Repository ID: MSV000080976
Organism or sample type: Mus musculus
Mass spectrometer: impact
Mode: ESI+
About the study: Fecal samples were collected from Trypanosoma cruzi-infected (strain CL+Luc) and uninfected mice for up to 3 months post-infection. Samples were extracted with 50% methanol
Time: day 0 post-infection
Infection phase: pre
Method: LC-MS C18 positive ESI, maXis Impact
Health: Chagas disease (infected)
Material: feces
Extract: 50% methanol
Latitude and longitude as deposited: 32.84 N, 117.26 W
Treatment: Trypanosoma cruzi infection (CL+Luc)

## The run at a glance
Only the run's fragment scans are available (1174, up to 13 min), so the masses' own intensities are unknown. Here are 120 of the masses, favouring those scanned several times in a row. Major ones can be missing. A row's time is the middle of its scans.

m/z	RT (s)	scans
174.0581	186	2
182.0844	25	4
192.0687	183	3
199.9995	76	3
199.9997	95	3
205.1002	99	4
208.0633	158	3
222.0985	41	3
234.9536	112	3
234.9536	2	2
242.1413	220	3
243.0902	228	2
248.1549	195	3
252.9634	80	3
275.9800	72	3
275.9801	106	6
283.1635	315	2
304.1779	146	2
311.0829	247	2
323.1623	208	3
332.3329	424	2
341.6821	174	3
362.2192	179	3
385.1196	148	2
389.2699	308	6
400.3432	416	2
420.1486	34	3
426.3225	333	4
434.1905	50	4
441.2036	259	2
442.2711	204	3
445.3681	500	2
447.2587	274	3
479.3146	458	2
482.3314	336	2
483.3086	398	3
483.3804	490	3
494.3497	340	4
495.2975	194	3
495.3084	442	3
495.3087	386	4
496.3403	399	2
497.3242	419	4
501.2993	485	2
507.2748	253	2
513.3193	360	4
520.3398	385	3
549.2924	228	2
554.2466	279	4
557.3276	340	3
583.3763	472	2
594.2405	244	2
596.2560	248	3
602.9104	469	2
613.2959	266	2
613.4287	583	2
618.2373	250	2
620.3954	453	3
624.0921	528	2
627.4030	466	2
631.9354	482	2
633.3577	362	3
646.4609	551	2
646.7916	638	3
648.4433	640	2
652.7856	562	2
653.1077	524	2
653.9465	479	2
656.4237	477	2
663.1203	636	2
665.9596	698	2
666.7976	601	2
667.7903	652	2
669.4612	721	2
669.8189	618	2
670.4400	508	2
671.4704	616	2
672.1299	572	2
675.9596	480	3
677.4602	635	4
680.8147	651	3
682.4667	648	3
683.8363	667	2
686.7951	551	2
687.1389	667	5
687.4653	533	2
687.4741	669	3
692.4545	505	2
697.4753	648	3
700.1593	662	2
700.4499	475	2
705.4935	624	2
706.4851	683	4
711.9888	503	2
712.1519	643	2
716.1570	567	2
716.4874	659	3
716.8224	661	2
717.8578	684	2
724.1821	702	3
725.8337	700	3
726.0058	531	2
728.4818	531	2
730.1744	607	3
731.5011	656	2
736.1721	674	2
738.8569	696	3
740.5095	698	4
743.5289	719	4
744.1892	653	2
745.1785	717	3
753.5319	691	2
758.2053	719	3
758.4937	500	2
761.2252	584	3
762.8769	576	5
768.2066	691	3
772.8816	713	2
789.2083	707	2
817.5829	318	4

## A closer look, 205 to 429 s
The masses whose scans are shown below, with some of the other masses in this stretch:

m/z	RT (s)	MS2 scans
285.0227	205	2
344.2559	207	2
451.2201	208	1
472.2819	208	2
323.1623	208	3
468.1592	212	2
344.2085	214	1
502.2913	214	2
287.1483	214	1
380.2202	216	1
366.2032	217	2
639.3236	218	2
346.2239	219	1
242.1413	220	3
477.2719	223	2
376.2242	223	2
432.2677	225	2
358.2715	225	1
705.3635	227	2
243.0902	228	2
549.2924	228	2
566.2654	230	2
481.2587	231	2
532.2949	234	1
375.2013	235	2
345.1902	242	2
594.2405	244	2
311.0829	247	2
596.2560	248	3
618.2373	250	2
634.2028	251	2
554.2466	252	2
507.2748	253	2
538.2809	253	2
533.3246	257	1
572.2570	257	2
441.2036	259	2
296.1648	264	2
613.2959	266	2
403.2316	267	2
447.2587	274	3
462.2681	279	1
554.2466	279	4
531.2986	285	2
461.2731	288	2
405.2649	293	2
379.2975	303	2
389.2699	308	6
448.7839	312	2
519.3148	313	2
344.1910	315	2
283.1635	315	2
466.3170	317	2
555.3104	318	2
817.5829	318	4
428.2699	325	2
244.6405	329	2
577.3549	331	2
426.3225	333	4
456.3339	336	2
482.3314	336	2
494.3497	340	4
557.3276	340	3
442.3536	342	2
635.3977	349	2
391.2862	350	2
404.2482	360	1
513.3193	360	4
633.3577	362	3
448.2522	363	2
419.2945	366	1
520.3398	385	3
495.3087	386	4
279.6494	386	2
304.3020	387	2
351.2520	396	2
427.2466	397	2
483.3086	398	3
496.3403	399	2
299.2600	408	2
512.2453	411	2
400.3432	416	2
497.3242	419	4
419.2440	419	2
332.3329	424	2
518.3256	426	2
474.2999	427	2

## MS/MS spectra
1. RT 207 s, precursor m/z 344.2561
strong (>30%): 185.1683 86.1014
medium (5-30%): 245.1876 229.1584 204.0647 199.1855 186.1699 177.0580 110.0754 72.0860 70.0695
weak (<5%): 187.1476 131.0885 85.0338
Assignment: Tentative composition C17H34N3O4+. This scan alone may not settle the call. Some main peaks are unassigned, so the spectrum may be mixed.

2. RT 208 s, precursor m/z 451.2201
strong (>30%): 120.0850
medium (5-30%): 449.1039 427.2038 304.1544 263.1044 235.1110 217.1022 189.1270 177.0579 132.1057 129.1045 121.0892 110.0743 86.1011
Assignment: Likely formula C21H30N4O7 ([M+H]+, ion C21H31N4O7+). Some main peaks are unassigned, so the spectrum may be mixed.

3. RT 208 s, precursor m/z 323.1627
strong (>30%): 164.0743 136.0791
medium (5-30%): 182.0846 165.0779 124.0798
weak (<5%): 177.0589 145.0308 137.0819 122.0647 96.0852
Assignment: The ion is C16H23N2O5+. This scan alone may not settle the call. Some main peaks are unassigned, so the spectrum may be mixed.

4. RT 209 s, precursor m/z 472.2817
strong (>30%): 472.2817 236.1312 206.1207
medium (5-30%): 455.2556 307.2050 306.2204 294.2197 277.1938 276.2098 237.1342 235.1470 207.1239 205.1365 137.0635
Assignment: Tentative composition C26H38N3O5+. Confidence 0.64.
Chance of each structure for C26H37N3O5 [M+H]+:
  COc1cc(CCC(=O)NCCCN(CCCCN)C(=O)CCc2ccc(O)cc2)ccc1O (in silico) (7%)
  COc1cc(CCC(=O)NCCCCNCCCNC(=O)CCc2ccc(O)cc2)ccc1O (in silico) (3%)
  something else (90%)
Annotated peaks:
  m/z 205.1365 C12H17N2O+
  m/z 235.1470 C13H19N2O2+
  m/z 236.1312 C13H18NO3+
  m/z 276.2098 C16H26N3O+
  m/z 277.1938 C16H25N2O2+
  m/z 294.2197 C16H28N3O2+
  m/z 306.2204 C17H28N3O2+
  m/z 307.2050 C17H27N2O3+
  m/z 455.2556 C26H35N2O5+ (NH3 lost)
  m/z 472.2817 C26H38N3O5+ precursor

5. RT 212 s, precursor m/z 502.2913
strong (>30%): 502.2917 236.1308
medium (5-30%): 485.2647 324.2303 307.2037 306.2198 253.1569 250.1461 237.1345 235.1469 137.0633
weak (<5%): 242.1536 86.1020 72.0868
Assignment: Tentative composition C27H40N3O6+. Confidence 0.60.
Chance of each structure for C27H39N3O6 [M+H]+:
  COc1cc(CCC(=O)NCCCN(CCCCN)C(=O)CCc2ccc(O)c(OC)c2)ccc1O (in silico) (9%)
  COc1cc(CCC(=O)NCCCCNCCCNC(=O)CCc2ccc(O)c(OC)c2)ccc1O (in silico) (4%)
  something else (87%)
Annotated peaks:
  m/z 235.1469 C13H19N2O2+
  m/z 236.1308 C13H18NO3+
  m/z 250.1461 C14H20NO3+
  m/z 253.1569 C13H21N2O3+
  m/z 306.2198 C17H28N3O2+
  m/z 307.2037 C17H27N2O3+
  m/z 324.2303 C17H30N3O3+
  m/z 502.2917 C27H40N3O6+ precursor

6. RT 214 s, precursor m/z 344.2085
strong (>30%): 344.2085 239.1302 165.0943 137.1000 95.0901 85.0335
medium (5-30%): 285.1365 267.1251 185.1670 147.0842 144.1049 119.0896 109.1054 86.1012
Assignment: Tentative composition C17H30NO6+. This scan alone may not settle the call. Some main peaks are unassigned, so the spectrum may be mixed.

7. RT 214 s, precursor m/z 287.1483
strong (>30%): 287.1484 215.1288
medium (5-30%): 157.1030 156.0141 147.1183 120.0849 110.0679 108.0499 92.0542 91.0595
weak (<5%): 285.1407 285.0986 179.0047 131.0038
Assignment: Likely formula C12H24O6 ([M+Na]+, ion C12H24NaO6+). Confidence 0.86. Likely class: Carboxylic acids and derivatives.
Chance of each structure for C12H24O6 [M+Na]+:
  3-[2-[2-(2-propoxyethoxy)ethoxy]ethoxy]propanoic acid, CCCOCCOCCOCCOCCC(=O)O (49%)
  CC(C)OCCOCCOCCOCCC(=O)O (3%)
  CC(O)COC(C)COC(C)COC(C)C(=O)O (in silico) (3%)
  something else (45%)
Annotated peaks:
  m/z 147.1183 C11H15+
  m/z 157.1030 C12H13+
  m/z 215.1288 C11H19O4+
  m/z 287.1484 C12H24NaO6+ precursor

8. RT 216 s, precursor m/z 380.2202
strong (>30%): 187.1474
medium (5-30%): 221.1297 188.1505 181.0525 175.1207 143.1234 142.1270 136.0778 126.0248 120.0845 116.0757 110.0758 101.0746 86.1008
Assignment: The ion is C19H30N3O5+. This scan alone may not settle the call.

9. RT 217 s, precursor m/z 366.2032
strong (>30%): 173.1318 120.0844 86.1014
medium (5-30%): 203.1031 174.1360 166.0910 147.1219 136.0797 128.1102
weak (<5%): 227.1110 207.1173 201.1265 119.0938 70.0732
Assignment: Tentative composition C18H28N3O5+. This scan alone may not settle the call.

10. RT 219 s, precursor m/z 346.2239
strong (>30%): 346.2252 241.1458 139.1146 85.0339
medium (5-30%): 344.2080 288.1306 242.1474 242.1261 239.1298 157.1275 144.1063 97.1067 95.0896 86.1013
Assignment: Tentative composition C17H32NO6+. Some main peaks are unassigned, so the spectrum may be mixed.

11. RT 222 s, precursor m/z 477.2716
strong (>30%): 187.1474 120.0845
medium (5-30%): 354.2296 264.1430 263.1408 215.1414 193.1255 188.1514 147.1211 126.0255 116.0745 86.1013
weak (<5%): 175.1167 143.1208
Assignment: Tentative composition C24H37N4O6+. This scan alone may not settle the call.

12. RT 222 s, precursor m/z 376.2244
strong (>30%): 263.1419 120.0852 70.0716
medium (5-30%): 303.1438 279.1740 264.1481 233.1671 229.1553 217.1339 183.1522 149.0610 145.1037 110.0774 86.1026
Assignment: Tentative composition C20H30N3O4+. This scan alone may not settle the call.

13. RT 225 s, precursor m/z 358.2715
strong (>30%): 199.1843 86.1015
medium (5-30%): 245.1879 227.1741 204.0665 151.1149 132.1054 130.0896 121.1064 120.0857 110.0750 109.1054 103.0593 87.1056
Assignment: Tentative composition C18H36N3O4+. Some main peaks are unassigned, so the spectrum may be mixed.

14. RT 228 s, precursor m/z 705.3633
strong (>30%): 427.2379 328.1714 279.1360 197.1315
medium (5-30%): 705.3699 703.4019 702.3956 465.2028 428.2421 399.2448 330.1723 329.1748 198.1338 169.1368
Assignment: Likely formula C34H52N6O8S ([M+H]+, ion C34H53N6O8S+). Confidence 0.78. Likely class: Polypeptides.
Chance of each structure for C34H52N6O8S [M+H]+:
  CSCCC(NC(=O)C(NC(=O)C1CCCN1)C(C)C)C(=O)NC(C(=O)N1CCCC1C(=O)NC(Cc1ccc(O)cc1)C(=O)O)C(C)C (in silico) (11%)
  something else (89%)

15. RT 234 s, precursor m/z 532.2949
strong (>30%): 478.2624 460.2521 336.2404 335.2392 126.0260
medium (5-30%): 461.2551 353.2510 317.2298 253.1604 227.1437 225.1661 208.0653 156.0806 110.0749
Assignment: Tentative composition C26H46NO8S+. Confidence 0.59.
Annotated peaks:
  m/z 208.0653 C7H14NO4S+
  m/z 225.1661 C17H21+
  m/z 227.1437 C16H19O+
  m/z 253.1604 C18H21O+
  m/z 317.2298 C24H29+
  m/z 335.2392 C24H31O+
  m/z 353.2510 C24H33O2+

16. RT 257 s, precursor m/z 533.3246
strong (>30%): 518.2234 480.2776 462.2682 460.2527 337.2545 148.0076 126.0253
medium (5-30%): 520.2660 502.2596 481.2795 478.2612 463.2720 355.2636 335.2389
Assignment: Likely taurohyocholic acid, CC(CCC(=O)NCCS(=O)(=O)O)C1CCC2C3C(O)C(O)C4CC(O)CCC4(C)C3CCC12C or a close isomer (C26H45NO7S, [M+NH4]+). Confidence 0.78. Likely class: Steroids and steroid derivatives.
Chance of each structure for C26H45NO7S [M+NH4]+:
  taurohyocholic acid, CC(CCC(=O)NCCS(=O)(=O)O)C1CCC2C3C(O)C(O)C4CC(O)CCC4(C)C3CCC12C (18%)
  CC(CCC(=O)NCCS(=O)(=O)O)C1CCC2C3(O)CCC4CC(O)CCC4(C)C3CC(O)C12C (6%)
  something else (76%)
Annotated peaks:
  m/z 126.0253 C5H6N2S+•
  m/z 148.0076 C4H6NO3S+
  m/z 460.2527 C23H40O7S+•

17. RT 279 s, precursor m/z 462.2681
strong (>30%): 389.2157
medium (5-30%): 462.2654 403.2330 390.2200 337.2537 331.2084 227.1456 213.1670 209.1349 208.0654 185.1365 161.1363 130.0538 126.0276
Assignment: Tentative composition C26H40NO4S+. May be an in-source fragment. Confidence 0.54.
Annotated peaks:
  m/z 161.1363 C9H21S+
  m/z 185.1365 C11H21S+
  m/z 208.0654 C7H14NO4S+
  m/z 209.1349 C16H17+
  m/z 227.1456 C16H19O+
  m/z 331.2084 C24H27O+
  m/z 337.2537 C24H33O+
  m/z 389.2157 C23H33O3S+ (C3H7NO lost)
  m/z 403.2330 C24H35O3S+ (C2H5NO lost)
  m/z 462.2654 C26H40NO4S+ precursor

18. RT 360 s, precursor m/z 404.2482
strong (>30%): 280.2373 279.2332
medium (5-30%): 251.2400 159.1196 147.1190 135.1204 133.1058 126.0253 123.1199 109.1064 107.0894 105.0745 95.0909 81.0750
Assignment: Tentative composition C20H38NO5S+. This scan alone may not settle the call.

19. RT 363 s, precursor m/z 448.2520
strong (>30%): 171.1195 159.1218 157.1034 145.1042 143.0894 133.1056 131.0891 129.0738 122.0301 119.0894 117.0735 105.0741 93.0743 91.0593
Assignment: Tentative composition C25H38NO4S+. Confidence 0.54.
Annotated peaks:
  m/z 91.0593 C4H11S+
  m/z 105.0741 C5H13S+
  m/z 117.0735 C6H13S+
  m/z 119.0894 C6H15S+
  m/z 129.0738 C7H13S+
  m/z 131.0891 C7H15S+
  m/z 133.1056 C7H17S+
  m/z 143.0894 C8H15S+
  m/z 157.1034 C12H13+
  m/z 159.1218 C9H19S+

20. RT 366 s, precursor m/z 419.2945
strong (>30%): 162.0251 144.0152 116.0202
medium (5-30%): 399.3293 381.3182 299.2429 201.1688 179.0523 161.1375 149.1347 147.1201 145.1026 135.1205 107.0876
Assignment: No annotation.

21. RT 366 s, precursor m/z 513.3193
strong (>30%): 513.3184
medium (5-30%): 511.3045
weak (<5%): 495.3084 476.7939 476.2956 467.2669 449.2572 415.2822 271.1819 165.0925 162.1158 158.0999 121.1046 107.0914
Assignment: Tentative formulas, best first: C26H45N2O8+, score 0.23.

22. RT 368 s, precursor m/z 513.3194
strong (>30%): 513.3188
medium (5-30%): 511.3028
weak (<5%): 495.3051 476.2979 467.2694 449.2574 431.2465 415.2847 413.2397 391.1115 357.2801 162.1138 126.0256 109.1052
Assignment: Tentative formulas, best first: C26H45N2O8+, score 0.23.

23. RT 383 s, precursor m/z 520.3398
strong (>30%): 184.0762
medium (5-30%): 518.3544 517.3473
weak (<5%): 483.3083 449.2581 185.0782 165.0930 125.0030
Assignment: Likely formula C26H50NO7P ([M+H]+, ion C26H51NO7P+). Confidence 0.91. Likely class: Glycerophospholipids.
Annotated peaks:
  m/z 184.0762 C12H10NO+

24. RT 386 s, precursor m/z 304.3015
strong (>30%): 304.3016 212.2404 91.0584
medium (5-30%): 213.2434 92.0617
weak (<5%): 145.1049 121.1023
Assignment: The ion is C21H38N+. This scan alone may not settle the call. Some main peaks are unassigned, so the spectrum may be mixed.

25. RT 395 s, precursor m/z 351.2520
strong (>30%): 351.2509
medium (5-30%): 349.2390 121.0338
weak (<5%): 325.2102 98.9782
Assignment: Tentative composition C19H36NaO4+. This ion alone may not settle the call.

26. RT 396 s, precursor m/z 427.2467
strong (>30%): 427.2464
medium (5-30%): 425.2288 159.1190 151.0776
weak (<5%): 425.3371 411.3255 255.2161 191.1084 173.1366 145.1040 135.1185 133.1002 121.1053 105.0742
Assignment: Tentative composition C24H36NaO5+. This scan alone may not settle the call.

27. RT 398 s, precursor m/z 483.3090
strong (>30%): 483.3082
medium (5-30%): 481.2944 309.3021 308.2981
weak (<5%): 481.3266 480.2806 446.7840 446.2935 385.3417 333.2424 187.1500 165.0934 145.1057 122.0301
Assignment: The ion is C28H44NaO5+. This ion alone may not settle the call.

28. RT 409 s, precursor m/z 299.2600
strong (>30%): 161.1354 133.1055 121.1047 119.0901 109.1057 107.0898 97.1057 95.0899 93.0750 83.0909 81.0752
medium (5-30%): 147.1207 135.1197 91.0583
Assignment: The ion is C18H35O3+. This scan alone may not settle the call. Some main peaks are unassigned, so the spectrum may be mixed.

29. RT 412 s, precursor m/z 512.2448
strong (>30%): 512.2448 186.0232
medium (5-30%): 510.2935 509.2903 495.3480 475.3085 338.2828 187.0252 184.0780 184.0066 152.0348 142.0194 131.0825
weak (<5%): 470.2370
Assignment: Mass differences fit C2H2O to 470.2370.

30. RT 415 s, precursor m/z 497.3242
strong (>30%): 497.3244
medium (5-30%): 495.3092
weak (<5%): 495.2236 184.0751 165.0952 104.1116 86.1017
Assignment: Tentative composition C29H46NaO5+. This scan alone may not settle the call.

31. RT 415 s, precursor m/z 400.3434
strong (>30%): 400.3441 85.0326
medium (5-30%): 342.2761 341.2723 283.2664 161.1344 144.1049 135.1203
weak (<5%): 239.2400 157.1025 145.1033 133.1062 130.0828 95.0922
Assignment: The ion is C23H46NO4+. Some main peaks are unassigned, so the spectrum may be mixed.

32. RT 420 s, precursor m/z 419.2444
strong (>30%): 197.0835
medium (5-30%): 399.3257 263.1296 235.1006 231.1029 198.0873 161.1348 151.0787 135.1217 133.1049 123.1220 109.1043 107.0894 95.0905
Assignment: Tentative composition C24H35O6+. This scan alone may not settle the call. Confidence 0.83.
Annotated peaks:
  m/z 197.0835 C10H13O4+
  m/z 231.1029 C14H15O3+
  m/z 263.1296 C15H19O4+

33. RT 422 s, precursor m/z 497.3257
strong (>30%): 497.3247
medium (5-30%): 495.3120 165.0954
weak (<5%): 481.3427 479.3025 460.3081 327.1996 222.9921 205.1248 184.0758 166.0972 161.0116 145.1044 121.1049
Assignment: Tentative composition C29H46NaO5+. This scan alone may not settle the call.

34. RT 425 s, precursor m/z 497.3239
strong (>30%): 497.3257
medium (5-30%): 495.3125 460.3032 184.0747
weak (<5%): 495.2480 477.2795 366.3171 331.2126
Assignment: Tentative composition C29H46NaO5+. This scan alone may not settle the call.

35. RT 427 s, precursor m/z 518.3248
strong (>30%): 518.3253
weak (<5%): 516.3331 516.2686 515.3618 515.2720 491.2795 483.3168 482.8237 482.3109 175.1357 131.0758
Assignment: Tentative composition C26H49NO7P+. This scan alone may not settle the call.

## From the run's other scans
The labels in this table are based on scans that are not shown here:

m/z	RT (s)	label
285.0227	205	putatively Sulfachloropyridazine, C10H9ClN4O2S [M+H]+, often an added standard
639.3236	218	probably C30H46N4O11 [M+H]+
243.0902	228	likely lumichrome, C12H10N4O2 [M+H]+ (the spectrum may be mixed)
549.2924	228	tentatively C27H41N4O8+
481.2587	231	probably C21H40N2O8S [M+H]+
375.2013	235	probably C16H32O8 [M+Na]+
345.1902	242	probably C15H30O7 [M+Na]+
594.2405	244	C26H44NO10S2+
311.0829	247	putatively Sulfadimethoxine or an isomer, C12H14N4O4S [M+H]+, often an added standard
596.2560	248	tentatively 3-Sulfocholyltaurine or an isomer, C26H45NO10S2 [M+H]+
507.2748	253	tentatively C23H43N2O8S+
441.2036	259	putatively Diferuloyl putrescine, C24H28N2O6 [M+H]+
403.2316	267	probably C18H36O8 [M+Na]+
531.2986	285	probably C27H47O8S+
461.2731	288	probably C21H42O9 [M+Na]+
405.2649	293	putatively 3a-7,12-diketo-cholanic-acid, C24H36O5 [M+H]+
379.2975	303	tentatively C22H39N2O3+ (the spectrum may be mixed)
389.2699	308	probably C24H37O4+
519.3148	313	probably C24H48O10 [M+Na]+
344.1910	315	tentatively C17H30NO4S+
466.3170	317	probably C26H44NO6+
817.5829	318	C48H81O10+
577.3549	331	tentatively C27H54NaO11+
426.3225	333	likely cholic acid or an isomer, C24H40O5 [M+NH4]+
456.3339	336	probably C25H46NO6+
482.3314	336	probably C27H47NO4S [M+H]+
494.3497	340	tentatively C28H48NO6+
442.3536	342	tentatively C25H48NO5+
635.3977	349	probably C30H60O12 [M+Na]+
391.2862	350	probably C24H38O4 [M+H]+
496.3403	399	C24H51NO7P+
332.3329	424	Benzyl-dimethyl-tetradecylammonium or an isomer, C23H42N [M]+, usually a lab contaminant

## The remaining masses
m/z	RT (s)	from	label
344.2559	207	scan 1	tentatively C17H34N3O4+ (the spectrum may be mixed)
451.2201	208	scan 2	probably C21H30N4O7 [M+H]+ (the spectrum may be mixed)
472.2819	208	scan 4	tentatively C26H38N3O5+
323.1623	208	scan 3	probably C16H23N2O5+ (the spectrum may be mixed)
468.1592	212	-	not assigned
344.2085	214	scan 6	tentatively C17H30NO6+ (the spectrum may be mixed)
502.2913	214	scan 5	tentatively C27H40N3O6+
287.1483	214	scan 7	probably C12H24O6 [M+Na]+
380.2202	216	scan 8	probably C19H30N3O5+
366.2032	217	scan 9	tentatively C18H28N3O5+
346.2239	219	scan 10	tentatively C17H32NO6+ (the spectrum may be mixed)
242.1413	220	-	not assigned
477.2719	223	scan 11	tentatively C24H37N4O6+
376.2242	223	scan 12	tentatively C20H30N3O4+
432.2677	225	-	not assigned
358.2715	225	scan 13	tentatively C18H36N3O4+ (the spectrum may be mixed)
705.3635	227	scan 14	probably C34H52N6O8S [M+H]+
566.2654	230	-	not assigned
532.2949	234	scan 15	tentatively C26H46NO8S+
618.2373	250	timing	probably [M+Na]+ of the molecule that gives 596.2560 (tentatively 3-Sulfocholyltaurine or an isomer)
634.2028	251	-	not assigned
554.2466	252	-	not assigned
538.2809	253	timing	probably [M+Na]+ of the molecule that gives 533.3246 (likely taurohyocholic acid or an isomer)
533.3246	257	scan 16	likely taurohyocholic acid or an isomer, C26H45NO7S [M+NH4]+
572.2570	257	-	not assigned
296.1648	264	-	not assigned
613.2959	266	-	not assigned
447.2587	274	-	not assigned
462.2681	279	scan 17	tentatively C26H40NO4S+
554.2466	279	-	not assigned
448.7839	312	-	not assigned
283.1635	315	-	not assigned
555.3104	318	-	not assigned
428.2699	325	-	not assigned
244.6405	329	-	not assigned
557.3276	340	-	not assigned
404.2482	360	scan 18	tentatively C20H38NO5S+
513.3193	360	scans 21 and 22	not assigned
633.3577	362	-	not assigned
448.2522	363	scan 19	tentatively C25H38NO4S+
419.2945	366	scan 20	not assigned
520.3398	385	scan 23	probably C26H50NO7P [M+H]+
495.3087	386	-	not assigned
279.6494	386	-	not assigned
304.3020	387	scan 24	probably C21H38N+ (the spectrum may be mixed)
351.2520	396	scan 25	tentatively C19H36NaO4+
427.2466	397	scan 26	tentatively C24H36NaO5+
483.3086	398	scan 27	probably C28H44NaO5+
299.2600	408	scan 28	probably C18H35O3+ (the spectrum may be mixed)
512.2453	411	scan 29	not assigned
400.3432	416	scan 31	probably C23H46NO4+ (the spectrum may be mixed)
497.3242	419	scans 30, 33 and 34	tentatively C29H46NaO5+
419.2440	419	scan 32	tentatively C24H35O6+
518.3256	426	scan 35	tentatively C26H49NO7P+, in a PEG-type series, so probably a contaminant
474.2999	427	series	probably an ethoxylated polymer, one of a series with steps of C2H4O

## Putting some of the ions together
- At 248 s, 2 masses probably come from one molecule, tentatively 3-Sulfocholyltaurine or an isomer (C26H45NO10S2): 596.2560 [M+H]+ and 618.2373 [M+Na]+.
- At 257 s, 2 masses probably come from one molecule, likely taurohyocholic acid or an isomer (C26H45NO7S): 533.3246 [M+NH4]+ and 538.2809 [M+Na]+.